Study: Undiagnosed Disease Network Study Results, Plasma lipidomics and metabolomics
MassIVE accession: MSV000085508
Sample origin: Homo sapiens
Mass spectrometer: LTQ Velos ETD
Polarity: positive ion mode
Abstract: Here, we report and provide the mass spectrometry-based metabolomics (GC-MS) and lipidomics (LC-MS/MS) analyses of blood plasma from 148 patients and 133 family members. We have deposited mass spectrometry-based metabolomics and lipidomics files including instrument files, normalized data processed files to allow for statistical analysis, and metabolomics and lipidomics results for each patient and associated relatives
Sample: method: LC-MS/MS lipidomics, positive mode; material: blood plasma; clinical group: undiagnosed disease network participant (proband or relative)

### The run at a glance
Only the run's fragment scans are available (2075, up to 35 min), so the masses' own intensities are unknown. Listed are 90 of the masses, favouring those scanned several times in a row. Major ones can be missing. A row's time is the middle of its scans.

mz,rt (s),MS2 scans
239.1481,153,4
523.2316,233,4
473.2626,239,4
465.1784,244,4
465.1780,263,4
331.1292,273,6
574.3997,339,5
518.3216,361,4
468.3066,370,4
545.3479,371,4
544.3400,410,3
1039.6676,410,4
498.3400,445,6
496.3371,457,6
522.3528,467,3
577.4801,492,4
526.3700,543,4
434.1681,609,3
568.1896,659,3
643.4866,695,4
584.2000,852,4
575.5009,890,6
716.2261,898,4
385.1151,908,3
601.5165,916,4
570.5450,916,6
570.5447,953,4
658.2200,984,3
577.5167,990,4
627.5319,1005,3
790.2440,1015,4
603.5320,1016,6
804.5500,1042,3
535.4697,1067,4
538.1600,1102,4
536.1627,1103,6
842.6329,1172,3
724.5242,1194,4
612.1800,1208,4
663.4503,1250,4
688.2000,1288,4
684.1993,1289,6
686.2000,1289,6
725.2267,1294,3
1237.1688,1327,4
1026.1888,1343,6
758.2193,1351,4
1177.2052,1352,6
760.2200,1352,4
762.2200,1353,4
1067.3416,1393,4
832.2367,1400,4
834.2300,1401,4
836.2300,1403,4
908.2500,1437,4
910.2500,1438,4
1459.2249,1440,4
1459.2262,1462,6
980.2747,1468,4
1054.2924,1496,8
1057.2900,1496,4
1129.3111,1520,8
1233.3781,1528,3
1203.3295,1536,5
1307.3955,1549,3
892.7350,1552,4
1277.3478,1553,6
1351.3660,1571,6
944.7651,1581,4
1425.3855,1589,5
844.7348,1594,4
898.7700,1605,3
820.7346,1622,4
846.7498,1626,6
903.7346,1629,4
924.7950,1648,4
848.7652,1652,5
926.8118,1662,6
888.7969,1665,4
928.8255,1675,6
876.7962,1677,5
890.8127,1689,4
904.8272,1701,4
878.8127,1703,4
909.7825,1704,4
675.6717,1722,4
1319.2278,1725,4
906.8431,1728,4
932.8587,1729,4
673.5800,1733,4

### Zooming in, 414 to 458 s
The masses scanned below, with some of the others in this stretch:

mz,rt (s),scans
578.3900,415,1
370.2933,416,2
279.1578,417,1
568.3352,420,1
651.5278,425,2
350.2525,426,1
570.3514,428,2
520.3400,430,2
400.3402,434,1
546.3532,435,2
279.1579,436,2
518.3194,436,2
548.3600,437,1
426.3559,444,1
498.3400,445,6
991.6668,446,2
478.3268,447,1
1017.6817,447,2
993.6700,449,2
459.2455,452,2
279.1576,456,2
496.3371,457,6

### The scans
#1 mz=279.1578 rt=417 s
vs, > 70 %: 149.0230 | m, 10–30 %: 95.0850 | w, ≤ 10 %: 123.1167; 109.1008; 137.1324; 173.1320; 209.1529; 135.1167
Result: [M+H]+ of C16H22O4; a weak lead is Dibutyl phthalate, CCCCOC(=O)c1ccccc1C(=O)OCCCC or something close to it. Likely class: Benzene and substituted derivatives.
Assigned peaks: m/z 149.0230 C8H5O3+; m/z 137.1324 C10H17+; m/z 123.1167 C9H15+; m/z 109.1008 C8H13+; m/z 95.0850 C7H11+

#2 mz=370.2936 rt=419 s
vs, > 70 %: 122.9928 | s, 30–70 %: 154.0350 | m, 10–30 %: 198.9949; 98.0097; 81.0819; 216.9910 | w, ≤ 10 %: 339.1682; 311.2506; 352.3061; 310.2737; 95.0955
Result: Best ion formula, uncertain: C21H40NO4+. Much of the strong signal is not assigned to this ion.

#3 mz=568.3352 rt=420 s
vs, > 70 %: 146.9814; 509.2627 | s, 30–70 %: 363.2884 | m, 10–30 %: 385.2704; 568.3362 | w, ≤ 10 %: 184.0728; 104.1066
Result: [M+Na]+ of LPC 20:3, C28H52NO7P.
Assigned peaks: m/z 568.3362 precursor; m/z 509.2627 C25H43NaO7P+ loss of C3H9N; m/z 363.2884 C23H39O3+; m/z 146.9814 C2H5NaO4P+; m/z 104.1066 C5H14NO+

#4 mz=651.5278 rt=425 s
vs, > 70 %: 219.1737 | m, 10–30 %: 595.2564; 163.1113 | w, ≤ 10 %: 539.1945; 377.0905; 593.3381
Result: Low-mass fragments fit 163.1113 C11H15O+. Candidate ion formulas, none certain: C38H71N2O6+, score 0.11. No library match.

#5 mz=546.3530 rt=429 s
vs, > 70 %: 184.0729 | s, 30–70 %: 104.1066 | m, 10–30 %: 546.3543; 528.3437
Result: Lipid: LPC 20:3 (C28H52NO7P, [M+H]+).
Assigned peaks: m/z 546.3543 precursor; m/z 528.3437 C28H51NO6P+ loss of H2O; m/z 184.0729 C5H15NO4P+; m/z 104.1066 C5H14NO+

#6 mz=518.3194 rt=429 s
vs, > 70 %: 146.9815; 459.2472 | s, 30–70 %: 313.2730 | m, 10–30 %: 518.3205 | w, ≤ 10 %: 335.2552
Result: Tentatively the lipid LPC 16:0 (C24H50NO7P, [M+Na]+).
Assigned peaks: m/z 518.3205 precursor; m/z 459.2472 C21H41NaO7P+ loss of C3H9N; m/z 313.2730 C19H37O3+; m/z 146.9815 C2H5NaO4P+

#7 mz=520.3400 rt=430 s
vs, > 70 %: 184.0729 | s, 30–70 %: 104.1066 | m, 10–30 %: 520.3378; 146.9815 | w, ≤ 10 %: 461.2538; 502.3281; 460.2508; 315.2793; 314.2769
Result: Tentatively the lipid LPC 18:2 (C26H50NO7P, [M+H]+).
Assigned peaks: m/z 520.3378 precursor; m/z 502.3281 C26H49NO6P+ loss of H2O; m/z 184.0729 C5H15NO4P+; m/z 104.1066 C5H14NO+

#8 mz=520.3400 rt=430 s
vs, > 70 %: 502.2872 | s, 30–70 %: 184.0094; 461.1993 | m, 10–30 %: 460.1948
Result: Best ion formula, uncertain: C26H51NO7P+. This scan alone may not settle the call. Much of the strong signal is not assigned to this ion.

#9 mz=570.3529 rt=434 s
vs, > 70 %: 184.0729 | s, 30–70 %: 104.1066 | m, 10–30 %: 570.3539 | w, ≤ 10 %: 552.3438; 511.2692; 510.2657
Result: LPC 22:5, C30H52NO7P, [M+H]+; lysophosphatidylcholine by its class-specific fragments.
Assigned peaks: m/z 570.3539 precursor; m/z 552.3438 C30H51NO6P+ loss of H2O; m/z 184.0729 C5H15NO4P+; m/z 104.1066 C5H14NO+

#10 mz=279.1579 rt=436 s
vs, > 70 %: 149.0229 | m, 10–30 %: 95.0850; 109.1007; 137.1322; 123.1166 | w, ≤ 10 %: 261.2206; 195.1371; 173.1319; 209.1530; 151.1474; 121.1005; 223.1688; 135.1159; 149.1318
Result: Ion C16H23O4+, likely [M+H]+ of C16H22O4; structure open. Likely class: Benzene and substituted derivatives.
Assigned peaks: m/z 223.1688 C14H23O2+ loss of C2O2; m/z 209.1530 C13H21O2+ loss of C3H2O2; m/z 195.1371 C12H19O2+ loss of C4H4O2; m/z 173.1319 C13H17+; m/z 151.1474 C11H19+; m/z 149.0229 C8H5O3+; m/z 137.1322 C10H17+; m/z 123.1166 C9H15+; m/z 121.1005 C9H13+; m/z 109.1007 C8H13+; m/z 95.0850 C7H11+

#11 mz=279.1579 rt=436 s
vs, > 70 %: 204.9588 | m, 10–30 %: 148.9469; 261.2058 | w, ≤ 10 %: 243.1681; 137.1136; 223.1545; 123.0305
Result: Composition C16H23O4+; not identified further. This scan alone may not settle the call. Much of the strong signal is not assigned to this ion.

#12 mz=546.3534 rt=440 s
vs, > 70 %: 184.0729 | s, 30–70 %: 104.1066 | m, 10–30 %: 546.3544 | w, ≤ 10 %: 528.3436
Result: LPC 20:3, C28H52NO7P, [M+H]+; lysophosphatidylcholine by its class-specific fragments.
Assigned peaks: m/z 546.3544 precursor; m/z 528.3436 C28H51NO6P+ loss of H2O; m/z 184.0729 C5H15NO4P+; m/z 104.1066 C5H14NO+

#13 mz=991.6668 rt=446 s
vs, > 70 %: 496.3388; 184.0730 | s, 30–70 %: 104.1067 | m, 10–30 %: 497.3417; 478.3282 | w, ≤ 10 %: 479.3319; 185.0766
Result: Composition C48H101N2O14P2+; not identified further.
Assigned peaks: m/z 184.0730 C5H15NO4P+; m/z 104.1067 C5H14NO+

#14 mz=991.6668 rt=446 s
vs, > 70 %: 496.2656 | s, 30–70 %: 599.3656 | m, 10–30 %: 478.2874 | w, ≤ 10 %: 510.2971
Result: Composition C48H101N2O14P2+; not identified further. This scan alone may not settle the call.
Assigned peaks: m/z 599.3656 C27H56N2O10P+

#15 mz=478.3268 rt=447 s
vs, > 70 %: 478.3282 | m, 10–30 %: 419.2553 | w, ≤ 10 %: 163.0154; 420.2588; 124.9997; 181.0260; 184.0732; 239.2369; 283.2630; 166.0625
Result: Composition C24H49NO6P+; not identified further. Likely class: Glycerophospholipids.
Assigned peaks: m/z 478.3282 precursor; m/z 419.2553 C21H40O6P+ loss of C3H9N; m/z 184.0732 C5H15NO4P+; m/z 181.0260 C5H10O5P+; m/z 163.0154 C5H8O4P+; m/z 124.9997 C2H6O4P+

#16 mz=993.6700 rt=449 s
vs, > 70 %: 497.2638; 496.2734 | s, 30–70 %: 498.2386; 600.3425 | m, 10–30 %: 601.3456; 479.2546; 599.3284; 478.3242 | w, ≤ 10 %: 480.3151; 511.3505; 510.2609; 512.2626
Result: Best ion formula, uncertain: C48H101N2O14P2+. The selected precursor is its M+2 isotope peak.

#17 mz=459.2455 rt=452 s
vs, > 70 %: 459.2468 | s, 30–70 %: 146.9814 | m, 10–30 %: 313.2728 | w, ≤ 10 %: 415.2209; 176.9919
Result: [M+Na]+ of C21H41O7P; a weak lead is C=COP(=O)(O)OCC(O)COC(=O)CCCCCCCCCCCCCCC or something close to it. Likely class: Glycerophospholipids.
Chance of each structure for C21H41O7P [M+Na]+: C=COP(=O)(O)OCC(O)COC(=O)CCCCCCCCCCCCCCC: 25%; CCCCCCCCCCCCCCCC(=O)OCC(O)COP1(=O)OCCO1 (in silico): 10%; something else: 65%
Assigned peaks: m/z 459.2468 precursor; m/z 415.2209 C19H37NaO6P+ loss of C2H4O; m/z 313.2728 C19H37O3+; m/z 146.9814 C2H5NaO4P+

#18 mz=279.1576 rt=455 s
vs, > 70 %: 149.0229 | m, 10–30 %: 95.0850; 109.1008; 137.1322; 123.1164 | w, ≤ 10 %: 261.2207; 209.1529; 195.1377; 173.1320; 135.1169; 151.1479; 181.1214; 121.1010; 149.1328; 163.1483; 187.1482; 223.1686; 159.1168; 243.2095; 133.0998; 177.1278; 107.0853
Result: Ion C16H23O4+, likely [M+H]+ of C16H22O4; structure open. Likely class: Benzene and substituted derivatives.
Assigned peaks: m/z 223.1686 C14H23O2+ loss of C2O2; m/z 209.1529 C13H21O2+ loss of C3H2O2; m/z 195.1377 C12H19O2+ loss of C4H4O2; m/z 187.1482 C14H19+ loss of C2H4O4; m/z 181.1214 C11H17O2+ loss of C5H6O2; m/z 173.1320 C13H17+; m/z 163.1483 C12H19+; m/z 159.1168 C12H15+; m/z 151.1479 C11H19+; m/z 149.1328 C11H17+; m/z 149.0229 C8H5O3+; m/z 137.1322 C10H17+; m/z 135.1169 C10H15+; m/z 123.1164 C9H15+; m/z 121.1010 C9H13+; m/z 109.1008 C8H13+; m/z 95.0850 C7H11+

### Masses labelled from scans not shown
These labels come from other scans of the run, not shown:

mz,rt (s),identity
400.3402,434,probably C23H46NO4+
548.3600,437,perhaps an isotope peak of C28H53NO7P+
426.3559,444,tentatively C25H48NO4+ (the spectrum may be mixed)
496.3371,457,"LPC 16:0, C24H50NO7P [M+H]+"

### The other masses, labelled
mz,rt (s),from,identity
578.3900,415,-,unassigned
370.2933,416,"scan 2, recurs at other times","tentatively C21H40NO4+ (the spectrum may be mixed) (perhaps background, or a peak's tail)"
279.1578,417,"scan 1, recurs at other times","tentatively Dibutyl phthalate or an isomer, C16H22O4 [M+H]+, usually a lab contaminant (perhaps background, or a peak's tail)"
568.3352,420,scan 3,"LPC 20:3, C28H52NO7P [M+Na]+"
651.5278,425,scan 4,unassigned
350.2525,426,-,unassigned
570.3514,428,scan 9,"LPC 22:5, C30H52NO7P [M+H]+"
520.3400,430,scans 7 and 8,"tentatively LPC 18:2, C26H50NO7P [M+H]+"
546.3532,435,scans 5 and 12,"LPC 20:3, C28H52NO7P [M+H]+"
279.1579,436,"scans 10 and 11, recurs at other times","probably C16H22O4 [M+H]+ (perhaps background, or a peak's tail)"
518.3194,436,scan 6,"tentatively LPC 16:0, C24H50NO7P [M+Na]+"
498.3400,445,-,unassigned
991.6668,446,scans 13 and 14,C48H101N2O14P2+
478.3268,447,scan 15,C24H49NO6P+
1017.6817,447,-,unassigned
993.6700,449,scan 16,perhaps an isotope peak of C48H101N2O14P2+
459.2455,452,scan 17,"tentatively C=COP(=O)(O)OCC(O)COC(=O)CCCCCCCCCCCCCCC or an isomer, C21H41O7P [M+Na]+"
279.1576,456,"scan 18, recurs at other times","probably C16H22O4 [M+H]+ (perhaps background, or a peak's tail)"